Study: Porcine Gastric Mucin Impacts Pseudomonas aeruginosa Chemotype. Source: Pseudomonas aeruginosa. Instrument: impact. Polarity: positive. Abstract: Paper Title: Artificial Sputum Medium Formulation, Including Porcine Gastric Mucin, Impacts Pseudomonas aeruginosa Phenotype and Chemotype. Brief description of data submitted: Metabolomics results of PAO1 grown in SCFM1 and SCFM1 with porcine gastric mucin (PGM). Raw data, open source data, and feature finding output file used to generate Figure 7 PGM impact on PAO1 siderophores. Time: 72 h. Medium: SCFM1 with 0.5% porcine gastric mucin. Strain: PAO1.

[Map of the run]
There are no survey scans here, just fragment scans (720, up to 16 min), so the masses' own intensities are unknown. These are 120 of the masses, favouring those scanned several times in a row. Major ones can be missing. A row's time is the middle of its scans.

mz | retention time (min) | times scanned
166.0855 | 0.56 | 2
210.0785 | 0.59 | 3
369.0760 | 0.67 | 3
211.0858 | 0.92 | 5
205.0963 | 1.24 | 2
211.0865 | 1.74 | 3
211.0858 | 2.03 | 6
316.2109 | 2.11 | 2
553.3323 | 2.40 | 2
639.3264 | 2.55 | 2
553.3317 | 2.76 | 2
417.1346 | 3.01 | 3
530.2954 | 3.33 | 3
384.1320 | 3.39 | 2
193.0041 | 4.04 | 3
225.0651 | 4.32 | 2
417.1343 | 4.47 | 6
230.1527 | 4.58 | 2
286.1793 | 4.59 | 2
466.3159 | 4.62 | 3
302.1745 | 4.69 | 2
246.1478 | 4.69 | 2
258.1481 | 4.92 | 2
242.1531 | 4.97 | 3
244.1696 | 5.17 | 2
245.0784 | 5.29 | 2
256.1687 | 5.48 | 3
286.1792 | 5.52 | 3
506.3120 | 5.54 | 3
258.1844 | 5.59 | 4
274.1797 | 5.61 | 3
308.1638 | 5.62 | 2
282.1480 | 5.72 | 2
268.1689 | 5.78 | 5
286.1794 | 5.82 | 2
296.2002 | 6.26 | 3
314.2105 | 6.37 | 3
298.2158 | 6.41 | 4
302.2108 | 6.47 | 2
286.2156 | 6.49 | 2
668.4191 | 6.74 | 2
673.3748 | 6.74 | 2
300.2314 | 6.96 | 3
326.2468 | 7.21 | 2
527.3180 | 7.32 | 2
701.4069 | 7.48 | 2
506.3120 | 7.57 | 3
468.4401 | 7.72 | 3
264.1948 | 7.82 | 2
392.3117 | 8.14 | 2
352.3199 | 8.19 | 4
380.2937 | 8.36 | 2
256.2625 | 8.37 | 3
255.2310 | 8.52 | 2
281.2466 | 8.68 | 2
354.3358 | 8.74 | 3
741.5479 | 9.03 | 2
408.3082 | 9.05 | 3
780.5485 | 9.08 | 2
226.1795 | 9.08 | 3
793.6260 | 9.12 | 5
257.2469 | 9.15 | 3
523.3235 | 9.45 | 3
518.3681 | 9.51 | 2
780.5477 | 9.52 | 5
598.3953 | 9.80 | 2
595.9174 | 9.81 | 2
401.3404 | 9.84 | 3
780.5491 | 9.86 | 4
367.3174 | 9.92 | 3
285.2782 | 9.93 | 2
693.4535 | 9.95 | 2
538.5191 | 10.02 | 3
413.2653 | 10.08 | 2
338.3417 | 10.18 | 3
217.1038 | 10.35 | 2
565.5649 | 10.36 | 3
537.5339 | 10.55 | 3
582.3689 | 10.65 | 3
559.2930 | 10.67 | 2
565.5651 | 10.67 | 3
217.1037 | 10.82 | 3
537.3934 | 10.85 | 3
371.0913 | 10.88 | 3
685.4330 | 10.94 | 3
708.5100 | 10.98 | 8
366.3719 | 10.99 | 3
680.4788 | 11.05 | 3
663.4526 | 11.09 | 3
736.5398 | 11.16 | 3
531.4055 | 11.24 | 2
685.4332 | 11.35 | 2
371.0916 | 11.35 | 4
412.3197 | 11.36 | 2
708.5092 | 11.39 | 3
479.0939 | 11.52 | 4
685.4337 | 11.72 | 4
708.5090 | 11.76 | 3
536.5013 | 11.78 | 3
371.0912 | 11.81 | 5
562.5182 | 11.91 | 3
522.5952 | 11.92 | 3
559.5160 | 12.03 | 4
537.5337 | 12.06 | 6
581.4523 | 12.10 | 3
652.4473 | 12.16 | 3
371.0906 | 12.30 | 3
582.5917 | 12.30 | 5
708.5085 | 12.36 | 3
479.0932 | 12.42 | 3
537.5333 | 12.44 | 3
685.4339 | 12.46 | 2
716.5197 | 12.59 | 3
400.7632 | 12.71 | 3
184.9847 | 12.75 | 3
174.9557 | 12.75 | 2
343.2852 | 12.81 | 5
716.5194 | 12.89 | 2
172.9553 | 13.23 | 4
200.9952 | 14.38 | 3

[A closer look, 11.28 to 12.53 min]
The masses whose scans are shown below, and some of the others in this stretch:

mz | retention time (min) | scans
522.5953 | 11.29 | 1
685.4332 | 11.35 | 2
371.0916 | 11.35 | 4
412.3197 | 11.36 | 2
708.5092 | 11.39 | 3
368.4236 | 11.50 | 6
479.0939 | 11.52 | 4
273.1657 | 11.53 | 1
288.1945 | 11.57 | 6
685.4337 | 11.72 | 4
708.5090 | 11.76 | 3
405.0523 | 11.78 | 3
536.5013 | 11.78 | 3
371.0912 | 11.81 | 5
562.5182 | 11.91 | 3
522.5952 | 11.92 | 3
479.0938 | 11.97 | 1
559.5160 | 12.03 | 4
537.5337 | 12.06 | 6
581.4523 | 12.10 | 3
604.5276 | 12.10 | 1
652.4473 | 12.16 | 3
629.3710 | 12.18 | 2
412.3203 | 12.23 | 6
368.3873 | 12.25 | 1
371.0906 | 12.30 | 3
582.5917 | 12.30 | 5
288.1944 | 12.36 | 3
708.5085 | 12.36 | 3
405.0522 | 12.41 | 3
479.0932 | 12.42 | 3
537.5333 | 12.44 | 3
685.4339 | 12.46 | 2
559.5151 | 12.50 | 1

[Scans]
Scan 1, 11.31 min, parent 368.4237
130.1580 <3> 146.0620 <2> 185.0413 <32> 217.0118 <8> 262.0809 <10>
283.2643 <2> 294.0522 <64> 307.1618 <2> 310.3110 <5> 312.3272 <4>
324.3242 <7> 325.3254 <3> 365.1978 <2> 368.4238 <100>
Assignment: Ion formula probably C25H54N+. A better scan would help confirm this.

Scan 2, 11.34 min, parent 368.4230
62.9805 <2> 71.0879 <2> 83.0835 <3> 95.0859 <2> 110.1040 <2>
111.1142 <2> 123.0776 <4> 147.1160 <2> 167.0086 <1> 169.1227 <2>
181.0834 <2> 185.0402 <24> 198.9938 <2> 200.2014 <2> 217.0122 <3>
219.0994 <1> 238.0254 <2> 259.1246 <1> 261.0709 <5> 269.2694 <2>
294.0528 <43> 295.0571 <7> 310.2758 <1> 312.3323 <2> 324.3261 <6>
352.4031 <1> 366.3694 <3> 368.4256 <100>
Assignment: Ion formula probably C25H54N+. A better scan would help confirm this.

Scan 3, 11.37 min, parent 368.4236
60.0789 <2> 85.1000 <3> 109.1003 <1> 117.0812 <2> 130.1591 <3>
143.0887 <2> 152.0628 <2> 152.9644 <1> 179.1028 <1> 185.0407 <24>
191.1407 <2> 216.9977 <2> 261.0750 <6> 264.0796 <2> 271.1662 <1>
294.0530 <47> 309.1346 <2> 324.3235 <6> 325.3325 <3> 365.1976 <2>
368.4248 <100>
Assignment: Ion formula probably C25H54N+. A better scan would help confirm this.

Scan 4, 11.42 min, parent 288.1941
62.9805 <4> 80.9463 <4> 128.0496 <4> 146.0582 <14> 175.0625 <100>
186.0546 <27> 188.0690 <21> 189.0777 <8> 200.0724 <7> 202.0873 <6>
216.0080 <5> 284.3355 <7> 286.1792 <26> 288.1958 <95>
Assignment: Ion formula probably C18H26NO2+. Estimated probability 0.89. Class: Quinolines and derivatives. A better scan would help confirm this.
Assigned peaks:
288.1958 precursor
188.0690 C11H10NO2+
175.0625 C10H9NO2+•
128.0496 C9H6N+

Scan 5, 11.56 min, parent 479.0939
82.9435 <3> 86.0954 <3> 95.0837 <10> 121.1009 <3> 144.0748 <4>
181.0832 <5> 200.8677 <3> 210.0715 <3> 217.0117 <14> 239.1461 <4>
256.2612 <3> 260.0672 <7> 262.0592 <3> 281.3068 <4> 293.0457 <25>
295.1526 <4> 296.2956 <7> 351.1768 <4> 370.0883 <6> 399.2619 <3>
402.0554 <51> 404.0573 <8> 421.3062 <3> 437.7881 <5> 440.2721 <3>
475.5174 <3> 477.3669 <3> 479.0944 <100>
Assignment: [M]+ of C30H23S3; a weak lead is phenyl-bis(4-phenylsulfanylphenyl)sulfanium, c1ccc(Sc2ccc([S+](c3ccccc3)c3ccc(Sc4ccccc4)cc3)cc2)cc1 or something close to it. Estimated probability 0.50. Class: Thioethers. A better scan would help confirm this.
Assigned peaks:
479.0944 precursor
402.0554 C24H18S3+•
217.0117 C12H9S2+
Structure candidates for C30H23S3 [M]+, most likely first:
phenyl-bis(4-phenylsulfanylphenyl)sulfanium, c1ccc(Sc2ccc([S+](c3ccccc3)c3ccc(Sc4ccccc4)cc3)cc2)cc1, p=0.37
c1ccc(Sc2ccc(Sc3ccc([S+](c4ccccc4)c4ccccc4)cc3)cc2)cc1, p=0.07
other, p=0.56

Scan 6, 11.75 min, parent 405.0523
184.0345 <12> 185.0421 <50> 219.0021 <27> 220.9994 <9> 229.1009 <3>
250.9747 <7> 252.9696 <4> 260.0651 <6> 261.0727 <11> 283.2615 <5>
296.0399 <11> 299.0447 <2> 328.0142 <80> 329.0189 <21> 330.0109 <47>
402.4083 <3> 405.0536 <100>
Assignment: Likely formula C24H18ClS2 ([M]+, ion C24H18ClS2+). Estimated probability 0.87.
Assigned peaks:
405.0536 precursor
328.0142 C18H13ClS2+•
296.0399 C18H13ClS+•
261.0727 C18H13S+
250.9747 C12H8ClS2+
219.0021 C12H8ClS+
185.0421 C12H9S+
184.0345 C12H8S+•
Structure candidates for C24H18ClS2 [M]+, most likely first:
Clc1ccc(Sc2ccc([S+](c3ccccc3)c3ccccc3)cc2)cc1 (in silico), p=0.18
(4-chlorophenyl)-phenyl-(4-phenylsulfanylphenyl)sulfanium, Clc1ccc([S+](c2ccccc2)c2ccc(Sc3ccccc3)cc2)cc1, p=0.08
other, p=0.74

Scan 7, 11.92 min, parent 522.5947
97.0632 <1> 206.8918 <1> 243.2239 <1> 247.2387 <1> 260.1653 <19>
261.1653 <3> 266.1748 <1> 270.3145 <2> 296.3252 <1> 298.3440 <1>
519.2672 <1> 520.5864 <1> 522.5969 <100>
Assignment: Ion formula probably C36H76N+.

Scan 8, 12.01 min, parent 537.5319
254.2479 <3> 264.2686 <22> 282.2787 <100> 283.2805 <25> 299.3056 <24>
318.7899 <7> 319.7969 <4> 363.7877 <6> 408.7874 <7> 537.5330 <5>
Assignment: [M+H]+ of C34H68N2O2; a weak lead is N-[2-(hexadecanoylamino)ethyl]hexadecanamide, CCCCCCCCCCCCCCCC(=O)NCCNC(=O)CCCCCCCCCCCCCCC or something close to it. Estimated probability 0.51. Class: Fatty Acyls.
Assigned peaks:
537.5330 precursor
299.3056 C18H39N2O+
282.2787 C18H36NO+
264.2686 C18H34N+
Structure candidates for C34H68N2O2 [M+H]+, most likely first:
N-[2-(hexadecanoylamino)ethyl]hexadecanamide, CCCCCCCCCCCCCCCC(=O)NCCNC(=O)CCCCCCCCCCCCCCC, p=0.36
18-(hexadecanoylamino)octadecanamide, CCCCCCCCCCCCCCCC(=O)NCCCCCCCCCCCCCCCCCC(N)=O, p=0.05
N-[1-(hexadecanoylamino)ethyl]hexadecanamide, CCCCCCCCCCCCCCCC(=O)NC(C)NC(=O)CCCCCCCCCCCCCCC, p=0.04
2-pentyl-N-[2-(2-pentylundecanoylamino)ethyl]undecanamide, CCCCCCCCCC(CCCCC)C(=O)NCCNC(=O)C(CCCCC)CCCCCCCCC, p=0.03
other, p=0.52

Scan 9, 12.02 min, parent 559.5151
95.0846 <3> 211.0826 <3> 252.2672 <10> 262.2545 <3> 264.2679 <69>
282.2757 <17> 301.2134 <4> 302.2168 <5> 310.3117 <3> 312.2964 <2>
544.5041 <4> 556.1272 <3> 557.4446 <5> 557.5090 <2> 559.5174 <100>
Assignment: Appears at about the same time as scan 8, and the two masses fit one molecule, C34H68N2O2, as [M+H]+ there and [M+Na]+ here. [M+Na]+ of C34H68N2O2; a weak lead is N-[2-(hexadecanoylamino)ethyl]hexadecanamide, CCCCCCCCCCCCCCCC(=O)NCCNC(=O)CCCCCCCCCCCCCCC or something close to it. Estimated probability 0.62. Class: Fatty Acyls. This ion alone may not settle the call.
Assigned peaks:
559.5174 precursor
264.2679 C18H34N+
252.2672 C17H34N+

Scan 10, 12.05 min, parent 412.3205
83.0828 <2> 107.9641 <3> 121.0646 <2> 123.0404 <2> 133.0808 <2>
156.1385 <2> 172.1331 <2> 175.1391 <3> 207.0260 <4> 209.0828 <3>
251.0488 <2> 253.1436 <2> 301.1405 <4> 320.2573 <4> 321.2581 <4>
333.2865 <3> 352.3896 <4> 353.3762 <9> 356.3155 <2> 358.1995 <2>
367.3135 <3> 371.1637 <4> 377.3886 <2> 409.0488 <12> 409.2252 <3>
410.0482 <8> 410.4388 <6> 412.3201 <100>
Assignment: Ion formula probably C27H42NO2+.

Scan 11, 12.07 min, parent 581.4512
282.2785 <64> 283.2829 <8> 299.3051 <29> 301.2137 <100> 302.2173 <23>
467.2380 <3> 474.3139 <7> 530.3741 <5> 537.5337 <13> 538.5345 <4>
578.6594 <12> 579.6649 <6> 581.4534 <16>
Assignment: Ranked ion formulas (unconfirmed): C33H61N2O6+, score 0.11.

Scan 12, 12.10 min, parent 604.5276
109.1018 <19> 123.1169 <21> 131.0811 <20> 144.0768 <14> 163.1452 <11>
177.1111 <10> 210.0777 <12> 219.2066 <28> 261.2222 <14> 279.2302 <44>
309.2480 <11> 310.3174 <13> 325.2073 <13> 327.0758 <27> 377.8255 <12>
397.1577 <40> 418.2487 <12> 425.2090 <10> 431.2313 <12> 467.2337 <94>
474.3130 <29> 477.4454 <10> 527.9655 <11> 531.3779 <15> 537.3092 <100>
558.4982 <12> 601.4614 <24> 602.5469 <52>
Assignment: Small ions: 123.1169 C9H15+.

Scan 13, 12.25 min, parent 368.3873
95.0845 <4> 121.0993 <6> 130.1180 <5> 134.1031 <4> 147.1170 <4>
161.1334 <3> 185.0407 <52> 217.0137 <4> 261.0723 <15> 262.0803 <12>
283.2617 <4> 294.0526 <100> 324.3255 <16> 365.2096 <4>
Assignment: Ion formula probably C24H50NO+. The call may need more than this one scan.

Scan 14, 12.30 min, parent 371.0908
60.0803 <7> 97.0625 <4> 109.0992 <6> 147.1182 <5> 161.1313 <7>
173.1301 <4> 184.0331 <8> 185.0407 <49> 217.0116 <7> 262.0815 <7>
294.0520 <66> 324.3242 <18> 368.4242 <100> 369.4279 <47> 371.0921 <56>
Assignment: Ion formula probably C24H19S2+.

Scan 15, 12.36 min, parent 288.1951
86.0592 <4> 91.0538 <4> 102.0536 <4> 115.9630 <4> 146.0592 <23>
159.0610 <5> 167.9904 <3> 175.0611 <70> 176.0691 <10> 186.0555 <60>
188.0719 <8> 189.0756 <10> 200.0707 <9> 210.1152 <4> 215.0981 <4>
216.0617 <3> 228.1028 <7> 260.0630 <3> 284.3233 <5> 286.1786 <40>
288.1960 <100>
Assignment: Ion formula C18H26NO2+; adduct and structure open.

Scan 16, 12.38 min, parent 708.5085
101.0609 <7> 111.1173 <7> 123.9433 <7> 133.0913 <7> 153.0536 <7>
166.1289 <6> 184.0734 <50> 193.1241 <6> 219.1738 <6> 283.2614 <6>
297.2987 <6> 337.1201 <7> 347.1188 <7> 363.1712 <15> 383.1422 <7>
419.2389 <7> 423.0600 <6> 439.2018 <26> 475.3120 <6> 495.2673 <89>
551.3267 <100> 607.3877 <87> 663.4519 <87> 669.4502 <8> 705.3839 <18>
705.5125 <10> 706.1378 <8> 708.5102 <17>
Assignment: Mass differences fit C2H7N to 663.4519. Small ions: 111.1173 C8H15+.

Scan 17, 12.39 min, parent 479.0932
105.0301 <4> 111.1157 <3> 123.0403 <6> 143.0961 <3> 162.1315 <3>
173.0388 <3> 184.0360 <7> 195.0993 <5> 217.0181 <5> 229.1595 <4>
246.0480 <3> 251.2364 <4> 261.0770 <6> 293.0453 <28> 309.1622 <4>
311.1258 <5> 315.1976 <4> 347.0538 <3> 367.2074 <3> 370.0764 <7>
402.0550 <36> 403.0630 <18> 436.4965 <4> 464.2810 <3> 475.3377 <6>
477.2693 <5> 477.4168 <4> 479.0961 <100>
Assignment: Likely formula C30H23S3 ([M]+, ion C30H23S3+). Estimated probability 0.83. Class: Thioethers. A better scan would help confirm this.
Assigned peaks:
479.0961 precursor
403.0630 C24H19S3+ (loss of C6H4)
402.0550 C24H18S3+•
293.0453 C18H13S2+
184.0360 C9H12S2+•
Structure candidates for C30H23S3 [M]+, most likely first:
phenyl-bis(4-phenylsulfanylphenyl)sulfanium, c1ccc(Sc2ccc([S+](c3ccccc3)c3ccc(Sc4ccccc4)cc3)cc2)cc1, p=0.37
c1ccc(Sc2ccc(Sc3ccc([S+](c4ccccc4)c4ccccc4)cc3)cc2)cc1, p=0.07
other, p=0.56

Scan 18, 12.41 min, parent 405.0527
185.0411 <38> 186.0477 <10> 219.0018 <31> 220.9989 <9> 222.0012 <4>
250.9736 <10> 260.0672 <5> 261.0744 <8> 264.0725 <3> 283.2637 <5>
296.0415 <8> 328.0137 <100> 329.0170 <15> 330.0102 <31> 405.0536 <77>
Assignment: Likely formula C24H18ClS2 ([M]+, ion C24H18ClS2+). Estimated probability 0.86.
Assigned peaks:
405.0536 precursor
328.0137 C18H13ClS2+•
250.9736 C12H8ClS2+
219.0018 C12H8ClS+
185.0411 C12H9S+
Structure candidates for C24H18ClS2 [M]+, most likely first:
Clc1ccc(Sc2ccc([S+](c3ccccc3)c3ccccc3)cc2)cc1 (in silico), p=0.18
(4-chlorophenyl)-phenyl-(4-phenylsulfanylphenyl)sulfanium, Clc1ccc([S+](c2ccccc2)c2ccc(Sc3ccccc3)cc2)cc1, p=0.08
other, p=0.74

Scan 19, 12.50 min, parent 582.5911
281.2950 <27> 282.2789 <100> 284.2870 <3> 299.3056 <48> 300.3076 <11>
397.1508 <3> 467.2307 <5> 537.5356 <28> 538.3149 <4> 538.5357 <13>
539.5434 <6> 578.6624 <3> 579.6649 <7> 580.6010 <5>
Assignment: Likely formula C36H72N2O2 ([M+NH4]+, ion C36H76N3O2+). Estimated probability 0.79.
Assigned peaks:
537.5356 C34H69N2O2+ (loss of C2H7N)
299.3056 C18H39N2O+
282.2789 C18H36NO+
281.2950 C18H37N2+
Structure candidates for C36H72N2O2 [M+NH4]+, most likely first:
N-[2-(hexadecanoylamino)ethyl]octadecanamide, CCCCCCCCCCCCCCCCCC(=O)NCCNC(=O)CCCCCCCCCCCCCCC, p=0.56
other, p=0.44

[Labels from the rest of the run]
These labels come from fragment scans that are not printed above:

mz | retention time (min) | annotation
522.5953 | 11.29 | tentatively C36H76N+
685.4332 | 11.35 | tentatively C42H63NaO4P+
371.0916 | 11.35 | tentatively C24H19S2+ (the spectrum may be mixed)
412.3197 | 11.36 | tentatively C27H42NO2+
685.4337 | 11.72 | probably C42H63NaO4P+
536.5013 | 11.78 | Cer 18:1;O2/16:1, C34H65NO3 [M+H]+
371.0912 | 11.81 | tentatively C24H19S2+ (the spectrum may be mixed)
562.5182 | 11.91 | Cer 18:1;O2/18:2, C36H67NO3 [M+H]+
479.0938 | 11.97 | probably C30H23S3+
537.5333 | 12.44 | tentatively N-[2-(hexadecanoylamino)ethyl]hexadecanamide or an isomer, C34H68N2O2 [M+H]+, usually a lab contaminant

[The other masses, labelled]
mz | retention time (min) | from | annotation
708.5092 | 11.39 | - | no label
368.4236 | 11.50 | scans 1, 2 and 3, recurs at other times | tentatively C25H54N+ (perhaps background, or a peak's tail)
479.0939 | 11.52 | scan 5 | tentatively phenyl-bis(4-phenylsulfanylphenyl)sulfanium or an isomer, C30H23S3 [M]+
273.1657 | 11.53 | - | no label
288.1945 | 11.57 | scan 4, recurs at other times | tentatively C18H26NO2+ (perhaps background, or a peak's tail)
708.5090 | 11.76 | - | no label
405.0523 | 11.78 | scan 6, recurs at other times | probably C24H18ClS2 [M]+ (perhaps background, or a peak's tail)
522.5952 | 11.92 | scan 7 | tentatively C36H76N+
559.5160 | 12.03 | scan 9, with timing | probably [M+Na]+ of the molecule that gives 537.5337 (tentatively N-[2-(hexadecanoylamino)ethyl]hexadecanamide or an isomer), usually a lab contaminant
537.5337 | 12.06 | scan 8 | tentatively N-[2-(hexadecanoylamino)ethyl]hexadecanamide or an isomer, C34H68N2O2 [M+H]+, usually a lab contaminant
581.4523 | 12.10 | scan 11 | no label
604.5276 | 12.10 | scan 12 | no label
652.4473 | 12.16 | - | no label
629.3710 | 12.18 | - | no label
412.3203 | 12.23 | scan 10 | tentatively C27H42NO2+
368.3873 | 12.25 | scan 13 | tentatively C24H50NO+
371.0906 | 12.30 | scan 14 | tentatively C24H19S2+
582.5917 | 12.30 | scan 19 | probably C36H72N2O2 [M+NH4]+
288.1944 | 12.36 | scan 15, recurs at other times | probably C18H26NO2+ (perhaps background, or a peak's tail)
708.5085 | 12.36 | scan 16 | no label
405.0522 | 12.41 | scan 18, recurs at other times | probably C24H18ClS2 [M]+ (perhaps background, or a peak's tail)
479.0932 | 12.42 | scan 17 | probably C30H23S3 [M]+
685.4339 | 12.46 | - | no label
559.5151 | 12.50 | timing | probably [M+Na]+ of the molecule that gives 537.5333 (tentatively N-[2-(hexadecanoylamino)ethyl]hexadecanamide or an isomer), usually a lab contaminant

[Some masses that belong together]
- At 12.06 min, 2 masses probably come from one molecule, tentatively N-[2-(hexadecanoylamino)ethyl]hexadecanamide or an isomer (C34H68N2O2), usually a lab contaminant: 537.5337 [M+H]+ and 559.5160 [M+Na]+.
- At 12.44 min, 2 masses probably come from one molecule, tentatively N-[2-(hexadecanoylamino)ethyl]hexadecanamide or an isomer (C34H68N2O2), usually a lab contaminant: 537.5333 [M+H]+ and 559.5151 [M+Na]+.